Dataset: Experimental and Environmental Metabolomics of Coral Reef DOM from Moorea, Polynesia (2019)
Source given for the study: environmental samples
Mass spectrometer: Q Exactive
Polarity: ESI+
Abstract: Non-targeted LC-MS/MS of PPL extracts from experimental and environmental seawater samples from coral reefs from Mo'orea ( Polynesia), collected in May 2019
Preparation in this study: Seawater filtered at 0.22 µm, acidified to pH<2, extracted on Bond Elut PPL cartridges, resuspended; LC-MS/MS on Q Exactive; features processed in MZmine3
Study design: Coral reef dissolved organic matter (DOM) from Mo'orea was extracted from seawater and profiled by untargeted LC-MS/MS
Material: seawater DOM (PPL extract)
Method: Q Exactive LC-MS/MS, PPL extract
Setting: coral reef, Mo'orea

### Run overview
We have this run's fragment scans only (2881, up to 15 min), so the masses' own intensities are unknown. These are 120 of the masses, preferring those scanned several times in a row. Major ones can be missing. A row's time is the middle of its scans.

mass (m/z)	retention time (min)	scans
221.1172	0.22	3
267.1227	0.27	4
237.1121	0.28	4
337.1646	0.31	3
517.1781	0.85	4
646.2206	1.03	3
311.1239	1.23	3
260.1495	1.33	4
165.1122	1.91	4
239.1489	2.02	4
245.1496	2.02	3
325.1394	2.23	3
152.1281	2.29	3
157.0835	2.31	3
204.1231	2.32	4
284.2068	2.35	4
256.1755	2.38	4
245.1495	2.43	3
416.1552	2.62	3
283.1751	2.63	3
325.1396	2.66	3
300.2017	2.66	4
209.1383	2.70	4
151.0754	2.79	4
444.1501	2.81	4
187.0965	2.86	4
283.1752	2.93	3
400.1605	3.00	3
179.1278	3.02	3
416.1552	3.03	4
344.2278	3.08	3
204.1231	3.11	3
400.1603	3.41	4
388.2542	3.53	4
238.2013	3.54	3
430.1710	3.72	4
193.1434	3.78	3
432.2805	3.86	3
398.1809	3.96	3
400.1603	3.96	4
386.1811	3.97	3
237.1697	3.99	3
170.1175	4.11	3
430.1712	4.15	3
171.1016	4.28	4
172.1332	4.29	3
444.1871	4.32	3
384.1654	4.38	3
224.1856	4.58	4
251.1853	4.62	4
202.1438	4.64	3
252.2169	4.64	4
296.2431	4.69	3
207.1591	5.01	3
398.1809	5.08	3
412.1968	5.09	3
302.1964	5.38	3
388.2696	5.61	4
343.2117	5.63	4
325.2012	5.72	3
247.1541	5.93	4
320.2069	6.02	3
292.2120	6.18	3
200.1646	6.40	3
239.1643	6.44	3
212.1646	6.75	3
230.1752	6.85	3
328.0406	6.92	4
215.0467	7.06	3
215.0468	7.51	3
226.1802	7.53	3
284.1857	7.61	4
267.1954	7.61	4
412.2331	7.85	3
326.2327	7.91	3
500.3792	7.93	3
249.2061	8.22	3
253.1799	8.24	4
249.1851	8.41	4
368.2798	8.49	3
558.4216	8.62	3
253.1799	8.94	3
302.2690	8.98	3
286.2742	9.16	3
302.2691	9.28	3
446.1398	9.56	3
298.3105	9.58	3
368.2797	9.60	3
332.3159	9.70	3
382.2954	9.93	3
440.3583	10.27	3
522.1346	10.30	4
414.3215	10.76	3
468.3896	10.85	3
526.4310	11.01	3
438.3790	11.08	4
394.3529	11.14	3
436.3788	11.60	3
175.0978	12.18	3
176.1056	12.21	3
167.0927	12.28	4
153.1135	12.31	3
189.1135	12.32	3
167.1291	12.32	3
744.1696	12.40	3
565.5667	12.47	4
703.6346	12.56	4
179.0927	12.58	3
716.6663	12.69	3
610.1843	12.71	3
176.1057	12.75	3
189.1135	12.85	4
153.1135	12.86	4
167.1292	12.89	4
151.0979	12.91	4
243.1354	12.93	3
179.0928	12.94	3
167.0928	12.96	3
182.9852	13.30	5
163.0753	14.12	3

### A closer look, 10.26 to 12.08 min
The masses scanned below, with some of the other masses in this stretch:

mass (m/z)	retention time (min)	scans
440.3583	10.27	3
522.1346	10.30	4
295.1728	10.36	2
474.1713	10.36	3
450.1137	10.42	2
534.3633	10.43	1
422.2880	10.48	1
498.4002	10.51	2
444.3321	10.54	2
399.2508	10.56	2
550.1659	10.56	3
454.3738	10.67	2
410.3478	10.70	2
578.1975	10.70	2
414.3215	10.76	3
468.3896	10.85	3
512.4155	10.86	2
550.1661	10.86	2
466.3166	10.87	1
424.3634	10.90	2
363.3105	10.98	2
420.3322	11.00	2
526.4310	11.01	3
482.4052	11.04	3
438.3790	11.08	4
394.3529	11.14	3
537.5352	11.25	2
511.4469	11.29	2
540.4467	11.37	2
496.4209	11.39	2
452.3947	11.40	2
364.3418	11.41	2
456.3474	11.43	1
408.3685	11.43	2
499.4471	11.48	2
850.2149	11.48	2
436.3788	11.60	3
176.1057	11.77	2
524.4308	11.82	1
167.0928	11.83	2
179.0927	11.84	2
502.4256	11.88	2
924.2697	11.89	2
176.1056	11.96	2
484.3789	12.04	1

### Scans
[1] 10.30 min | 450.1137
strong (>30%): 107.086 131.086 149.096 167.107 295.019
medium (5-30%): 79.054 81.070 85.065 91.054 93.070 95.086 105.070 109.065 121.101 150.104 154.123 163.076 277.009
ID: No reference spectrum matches. Candidate ion formulas, none certain: C28H17FNO4+, score 0.51. The first would be C28H16FNO4 as [M+H]+. Small ions: 167.107 C10H15O2+, 154.123 C9H16NO+, 149.096 C10H13O+, 131.086 C10H11+, 109.065 C7H9O+, 107.086 C8H11+, 105.070 C8H9+, 95.086 C7H11+, 93.070 C7H9+, 91.054 C7H7+, 85.065 C5H9O+, 81.070 C6H9+, 79.054 C6H7+.

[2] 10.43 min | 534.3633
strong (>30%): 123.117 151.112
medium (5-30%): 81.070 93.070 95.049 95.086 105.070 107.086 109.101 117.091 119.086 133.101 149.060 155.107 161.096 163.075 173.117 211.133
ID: Likely formula C27H48O9 ([M+NH4]+, ion C27H52NO9+).
Annotated peaks:
- m/z 211.133 C12H19O3+
- m/z 173.117 C9H17O3+
- m/z 163.075 C10H11O2+
- m/z 161.096 C11H13O+
- m/z 155.107 C9H15O2+
- m/z 151.112 C10H15O+
- m/z 149.060 C9H9O2+
- m/z 133.101 C10H13+
- m/z 123.117 C9H15+
- m/z 119.086 C9H11+
- m/z 117.091 C6H13O2+
- m/z 109.101 C8H13+
- m/z 107.086 C8H11+
- m/z 105.070 C8H9+
- m/z 95.086 C7H11+
- m/z 95.049 C6H7O+
- m/z 93.070 C7H9+
- m/z 81.070 C6H9+

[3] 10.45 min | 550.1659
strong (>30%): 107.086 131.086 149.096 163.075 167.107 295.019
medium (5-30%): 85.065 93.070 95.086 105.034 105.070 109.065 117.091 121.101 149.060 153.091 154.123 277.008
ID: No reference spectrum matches. No formula scored well. Small ions: 167.107 C10H15O2+, 154.123 C9H16NO+, 149.096 C10H13O+, 131.086 C10H11+, 117.091 C6H13O2+, 109.065 C7H9O+, 107.086 C8H11+, 105.070 C8H9+, 95.086 C7H11+, 93.070 C7H9+, 85.065 C5H9O+.

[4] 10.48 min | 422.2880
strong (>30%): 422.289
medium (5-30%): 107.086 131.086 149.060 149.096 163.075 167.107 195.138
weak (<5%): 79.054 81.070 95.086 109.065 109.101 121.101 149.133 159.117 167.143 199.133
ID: Ion formula C22H41NNaO5+; adduct and structure open. This ion alone may not settle the call.
Annotated peaks:
- m/z 422.289 precursor
- m/z 199.133 C11H19O3+
- m/z 195.138 C12H19O2+
- m/z 167.143 C11H19O+
- m/z 167.107 C10H15O2+
- m/z 163.075 C10H11O2+
- m/z 159.117 C12H15+
- m/z 149.133 C11H17+
- m/z 149.096 C10H13O+
- m/z 149.060 C9H9O2+
- m/z 131.086 C10H11+
- m/z 109.101 C8H13+
- m/z 109.065 C7H9O+
- m/z 107.086 C8H11+
- m/z 95.086 C7H11+
- m/z 81.070 C6H9+
- m/z 79.054 C6H7+

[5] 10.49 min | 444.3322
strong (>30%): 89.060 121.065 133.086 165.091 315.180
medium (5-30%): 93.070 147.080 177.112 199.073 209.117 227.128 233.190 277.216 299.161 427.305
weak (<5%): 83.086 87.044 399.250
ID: [M+NH4]+ of C24H42O6, probably CC(C)(C)CC(C)(C)c1ccc(OCCOCCOCCOCCOCCO)cc1. Likely class: Benzene and substituted derivatives.
Annotated peaks:
- m/z 427.305 C24H43O6+ (loss of NH3)
- m/z 315.180 C16H27O6+ (loss of C8H19N)
- m/z 233.190 C16H25O+
- m/z 227.128 C12H19O4+
- m/z 209.117 C12H17O3+
- m/z 165.091 C10H13O2+
- m/z 147.080 C10H11O+
- m/z 121.065 C8H9O+
- m/z 93.070 C7H9+
- m/z 87.044 C4H7O2+
Structure candidates for C24H42O6 [M+NH4]+, most likely first:
- 0.76 CC(C)(C)CC(C)(C)c1ccc(OCCOCCOCCOCCOCCO)cc1
- 0.24 something else

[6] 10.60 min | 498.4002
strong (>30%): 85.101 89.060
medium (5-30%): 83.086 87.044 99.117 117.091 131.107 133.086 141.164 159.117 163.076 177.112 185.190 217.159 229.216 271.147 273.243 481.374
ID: [M+NH4]+ of C25H52O8; a weak lead is CCCCCCCCCCCOCCOCCOCCOCCOCCOCCOCCO or something close to it. Likely class: Organooxygen compounds.
Annotated peaks:
- m/z 481.374 C25H53O8+ (loss of NH3)
- m/z 273.243 C16H33O3+
- m/z 229.216 C14H29O2+
- m/z 217.159 C15H21O+
- m/z 185.190 C12H25O+
- m/z 177.112 C8H17O4+
- m/z 163.076 C10H11O2+
- m/z 159.117 C12H15+
- m/z 141.164 C10H21+
- m/z 133.086 C6H13O3+
- m/z 131.107 C7H15O2+
- m/z 117.091 C6H13O2+
- m/z 99.117 C7H15+
- m/z 89.060 C4H9O2+
- m/z 87.044 C4H7O2+
- m/z 85.101 C6H13+
- m/z 83.086 C6H11+

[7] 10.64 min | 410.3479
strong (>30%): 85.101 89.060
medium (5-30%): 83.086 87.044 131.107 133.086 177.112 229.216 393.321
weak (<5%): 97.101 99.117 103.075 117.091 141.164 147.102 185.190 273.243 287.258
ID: [M+NH4]+ of C21H44O6; a weak lead is 2-[2-[2-[2-(2-undecoxyethoxy)ethoxy]ethoxy]ethoxy]ethanol, CCCCCCCCCCCOCCOCCOCCOCCOCCO or something close to it. Likely class: Organooxygen compounds.
Annotated peaks:
- m/z 393.321 C21H45O6+ (loss of NH3)
- m/z 147.102 C7H15O3+
- m/z 131.107 C7H15O2+
- m/z 87.044 C4H7O2+
- m/z 85.101 C6H13+
- m/z 83.086 C6H11+

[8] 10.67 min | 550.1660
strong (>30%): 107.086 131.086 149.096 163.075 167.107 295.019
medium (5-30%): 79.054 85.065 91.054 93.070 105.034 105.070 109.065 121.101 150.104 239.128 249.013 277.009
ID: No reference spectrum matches. Candidate ion formulas, none certain: C20H34NNaO13P+, score 0.20. Small ions: 167.107 C10H15O2+, 149.096 C10H13O+, 131.086 C10H11+, 109.065 C7H9O+, 107.086 C8H11+, 105.070 C8H9+, 93.070 C7H9+, 91.054 C7H7+, 85.065 C5H9O+, 79.054 C6H7+.

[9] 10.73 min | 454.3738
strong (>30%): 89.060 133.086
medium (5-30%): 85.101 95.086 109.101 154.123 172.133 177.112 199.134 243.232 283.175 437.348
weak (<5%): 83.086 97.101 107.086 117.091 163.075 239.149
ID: [M+NH4]+ of C23H48O7; a weak lead is CCCCCCCCCCCOCCOCCOCCOCCOCCOCCO or something close to it. Likely class: Organooxygen compounds.
Annotated peaks:
- m/z 437.348 C23H49O7+ (loss of NH3)
- m/z 283.175 C12H27O7+ (loss of C11H25N)
- m/z 243.232 C15H31O2+
- m/z 239.149 C10H23O6+
- m/z 199.134 C11H19O3+
- m/z 177.112 C8H17O4+
- m/z 172.133 C9H18NO2+
- m/z 163.075 C10H11O2+
- m/z 154.123 C9H16NO+
- m/z 133.086 C6H13O3+
- m/z 109.101 C8H13+
- m/z 107.086 C8H11+
- m/z 97.101 C7H13+
- m/z 95.086 C7H11+
- m/z 89.060 C4H9O2+
- m/z 85.101 C6H13+

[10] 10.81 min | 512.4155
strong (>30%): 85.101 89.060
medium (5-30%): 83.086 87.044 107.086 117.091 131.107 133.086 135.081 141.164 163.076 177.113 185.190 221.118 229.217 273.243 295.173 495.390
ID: [M+NH4]+ of C26H54O8; a weak lead is Dodecylheptaglycol, CCCCCCCCCCCCOCCOCCOCCOCCOCCOCCOCCO or something close to it. Likely class: Organooxygen compounds.
Annotated peaks:
- m/z 495.390 C26H55O8+ (loss of NH3)
- m/z 273.243 C16H33O3+
- m/z 229.217 C14H29O2+
- m/z 221.118 C13H17O3+
- m/z 185.190 C12H25O+
- m/z 177.113 C8H17O4+
- m/z 163.076 C10H11O2+
- m/z 141.164 C10H21+
- m/z 135.081 C9H11O+
- m/z 133.086 C6H13O3+
- m/z 131.107 C7H15O2+
- m/z 117.091 C6H13O2+
- m/z 107.086 C8H11+
- m/z 89.060 C4H9O2+
- m/z 87.044 C4H7O2+
- m/z 85.101 C6H13+
- m/z 83.086 C6H11+

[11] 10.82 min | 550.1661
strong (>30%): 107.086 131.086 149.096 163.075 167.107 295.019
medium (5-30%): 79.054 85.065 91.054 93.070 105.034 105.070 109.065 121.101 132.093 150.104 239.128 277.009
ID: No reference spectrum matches. Candidate ion formulas, none certain: C20H34NNaO13P+, score 0.21; C24H28N3O12+, score 0.08. Small ions: 167.107 C10H15O2+, 149.096 C10H13O+, 131.086 C10H11+, 109.065 C7H9O+, 107.086 C8H11+, 105.070 C8H9+, 93.070 C7H9+, 91.054 C7H7+, 85.065 C5H9O+, 79.054 C6H7+.

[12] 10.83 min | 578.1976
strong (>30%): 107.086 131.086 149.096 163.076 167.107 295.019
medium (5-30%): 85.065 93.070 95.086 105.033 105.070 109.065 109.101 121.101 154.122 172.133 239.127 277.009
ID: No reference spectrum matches. Candidate ion formulas, none certain: C26H32N3O12+, score 0.27. Small ions: 172.133 C9H18NO2+, 167.107 C10H15O2+, 154.122 C9H16NO+, 149.096 C10H13O+, 131.086 C10H11+, 109.101 C8H13+, 109.065 C7H9O+, 107.086 C8H11+, 105.070 C8H9+, 95.086 C7H11+, 93.070 C7H9+, 85.065 C5H9O+.

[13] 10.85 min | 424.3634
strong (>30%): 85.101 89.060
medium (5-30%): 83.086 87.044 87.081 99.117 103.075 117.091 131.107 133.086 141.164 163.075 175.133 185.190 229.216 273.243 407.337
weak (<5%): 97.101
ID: [M+NH4]+ of C22H46O6; probably Laureth-5, CCCCCCCCCCCCOCCOCCOCCOCCOCCO or a near isomer. Likely class: Organooxygen compounds.
Annotated peaks:
- m/z 407.337 C22H47O6+ (loss of NH3)
- m/z 229.216 C14H29O2+
- m/z 185.190 C12H25O+
- m/z 175.133 C9H19O3+
- m/z 141.164 C10H21+
- m/z 131.107 C7H15O2+
- m/z 117.091 C6H13O2+
- m/z 103.075 C5H11O2+
- m/z 99.117 C7H15+
- m/z 97.101 C7H13+
- m/z 87.081 C5H11O+
- m/z 87.044 C4H7O2+
- m/z 85.101 C6H13+
- m/z 83.086 C6H11+

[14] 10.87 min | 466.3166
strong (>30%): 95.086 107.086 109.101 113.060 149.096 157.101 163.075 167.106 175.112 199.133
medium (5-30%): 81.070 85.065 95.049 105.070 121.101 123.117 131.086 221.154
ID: Ion formula C26H44NO6+; adduct and structure open.
Annotated peaks:
- m/z 221.154 C14H21O2+
- m/z 199.133 C11H19O3+
- m/z 175.112 C12H15O+
- m/z 167.106 C10H15O2+
- m/z 163.075 C10H11O2+
- m/z 157.101 C12H13+
- m/z 149.096 C10H13O+
- m/z 131.086 C10H11+
- m/z 123.117 C9H15+
- m/z 113.060 C6H9O2+
- m/z 109.101 C8H13+
- m/z 107.086 C8H11+
- m/z 105.070 C8H9+
- m/z 95.086 C7H11+
- m/z 95.049 C6H7O+
- m/z 85.065 C5H9O+
- m/z 81.070 C6H9+

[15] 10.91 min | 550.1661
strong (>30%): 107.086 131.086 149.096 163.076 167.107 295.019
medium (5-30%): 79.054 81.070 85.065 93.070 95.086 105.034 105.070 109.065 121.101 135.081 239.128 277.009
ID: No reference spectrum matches. No formula scored well. Small ions: 167.107 C10H15O2+, 149.096 C10H13O+, 135.081 C9H11O+, 131.086 C10H11+, 109.065 C7H9O+, 107.086 C8H11+, 105.070 C8H9+, 95.086 C7H11+, 93.070 C7H9+, 85.065 C5H9O+, 81.070 C6H9+, 79.054 C6H7+.

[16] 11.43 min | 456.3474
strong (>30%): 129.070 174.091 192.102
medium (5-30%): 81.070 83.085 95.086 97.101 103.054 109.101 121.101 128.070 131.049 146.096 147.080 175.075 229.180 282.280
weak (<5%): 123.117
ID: Ion formula C29H46NO3+; adduct and structure open.
Annotated peaks:
- m/z 282.280 C18H36NO+ (loss of C11H10O2)
- m/z 229.180 C13H25O3+
- m/z 192.102 C11H14NO2+
- m/z 175.075 C11H11O2+
- m/z 174.091 C11H12NO+
- m/z 147.080 C10H11O+
- m/z 146.096 C10H12N+
- m/z 131.049 C9H7O+
- m/z 129.070 C10H9+
- m/z 128.070 C6H10NO2+
- m/z 123.117 C9H15+
- m/z 109.101 C8H13+
- m/z 103.054 C8H7+
- m/z 97.101 C7H13+
- m/z 95.086 C7H11+
- m/z 83.085 C6H11+
- m/z 81.070 C6H9+

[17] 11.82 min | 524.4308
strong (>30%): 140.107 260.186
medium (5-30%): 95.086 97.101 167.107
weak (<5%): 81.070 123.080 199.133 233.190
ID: Ion formula C31H58NO5+; adduct and structure open.
Annotated peaks:
- m/z 260.186 C13H26NO4+
- m/z 167.107 C10H15O2+
- m/z 140.107 C8H14NO+
- m/z 97.101 C7H13+
- m/z 95.086 C7H11+

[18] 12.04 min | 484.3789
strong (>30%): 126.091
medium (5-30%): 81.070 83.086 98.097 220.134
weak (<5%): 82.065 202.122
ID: Best ion formula, uncertain: C31H50NO3+.
Annotated peaks:
- m/z 220.134 C13H18NO2+
- m/z 126.091 C7H12NO+
- m/z 98.097 C6H12N+
- m/z 83.086 C6H11+
- m/z 82.065 C5H8N+
- m/z 81.070 C6H9+

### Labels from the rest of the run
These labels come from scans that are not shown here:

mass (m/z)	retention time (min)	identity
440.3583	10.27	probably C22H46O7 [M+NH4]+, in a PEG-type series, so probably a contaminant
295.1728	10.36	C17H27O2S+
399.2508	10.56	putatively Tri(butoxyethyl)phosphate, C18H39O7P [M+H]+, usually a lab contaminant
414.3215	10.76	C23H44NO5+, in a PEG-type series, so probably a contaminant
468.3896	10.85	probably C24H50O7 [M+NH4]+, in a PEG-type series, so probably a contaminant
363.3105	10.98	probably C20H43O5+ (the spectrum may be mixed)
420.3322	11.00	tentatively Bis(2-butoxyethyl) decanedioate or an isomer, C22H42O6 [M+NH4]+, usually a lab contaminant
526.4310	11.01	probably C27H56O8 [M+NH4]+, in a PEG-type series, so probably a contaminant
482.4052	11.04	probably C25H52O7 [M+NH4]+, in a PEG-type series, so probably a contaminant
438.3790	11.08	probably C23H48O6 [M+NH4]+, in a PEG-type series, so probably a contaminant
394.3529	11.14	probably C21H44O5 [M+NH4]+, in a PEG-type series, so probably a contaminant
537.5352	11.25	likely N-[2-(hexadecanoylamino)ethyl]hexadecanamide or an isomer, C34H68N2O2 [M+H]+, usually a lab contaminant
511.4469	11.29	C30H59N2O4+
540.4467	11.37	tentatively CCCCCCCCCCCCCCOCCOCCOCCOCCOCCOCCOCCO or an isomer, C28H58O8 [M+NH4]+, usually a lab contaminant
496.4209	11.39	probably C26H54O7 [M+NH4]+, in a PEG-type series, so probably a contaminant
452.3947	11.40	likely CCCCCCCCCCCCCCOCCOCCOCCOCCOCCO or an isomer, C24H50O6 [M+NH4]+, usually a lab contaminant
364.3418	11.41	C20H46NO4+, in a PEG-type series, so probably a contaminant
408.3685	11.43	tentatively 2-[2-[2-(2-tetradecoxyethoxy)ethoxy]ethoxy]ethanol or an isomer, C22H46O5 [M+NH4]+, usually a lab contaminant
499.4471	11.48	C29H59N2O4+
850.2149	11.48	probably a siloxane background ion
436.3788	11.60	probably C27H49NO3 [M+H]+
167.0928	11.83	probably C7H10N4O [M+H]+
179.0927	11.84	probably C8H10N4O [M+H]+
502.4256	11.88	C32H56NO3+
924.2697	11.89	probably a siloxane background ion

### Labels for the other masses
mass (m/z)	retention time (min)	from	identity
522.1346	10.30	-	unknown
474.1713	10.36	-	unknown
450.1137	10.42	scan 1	unknown
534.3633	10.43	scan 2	probably C27H48O9 [M+NH4]+
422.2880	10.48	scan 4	probably C22H41NNaO5+
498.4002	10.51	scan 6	tentatively CCCCCCCCCCCOCCOCCOCCOCCOCCOCCOCCO or an isomer, C25H52O8 [M+NH4]+, usually a lab contaminant
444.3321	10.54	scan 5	likely CC(C)(C)CC(C)(C)c1ccc(OCCOCCOCCOCCOCCO)cc1, C24H42O6 [M+NH4]+, usually a lab contaminant
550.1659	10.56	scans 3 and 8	unknown
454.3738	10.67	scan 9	tentatively CCCCCCCCCCCOCCOCCOCCOCCOCCOCCO or an isomer, C23H48O7 [M+NH4]+, usually a lab contaminant
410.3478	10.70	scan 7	tentatively 2-[2-[2-[2-(2-undecoxyethoxy)ethoxy]ethoxy]ethoxy]ethanol or an isomer, C21H44O6 [M+NH4]+, usually a lab contaminant
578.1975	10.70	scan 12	unknown
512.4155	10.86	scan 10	tentatively Dodecylheptaglycol or an isomer, C26H54O8 [M+NH4]+, usually a lab contaminant
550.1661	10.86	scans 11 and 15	unknown
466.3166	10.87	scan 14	C26H44NO6+
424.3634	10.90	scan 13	likely Laureth-5 or an isomer, C22H46O6 [M+NH4]+, usually a lab contaminant
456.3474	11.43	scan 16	C29H46NO3+
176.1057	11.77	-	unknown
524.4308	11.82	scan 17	C31H58NO5+
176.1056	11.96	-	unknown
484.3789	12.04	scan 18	tentatively C31H50NO3+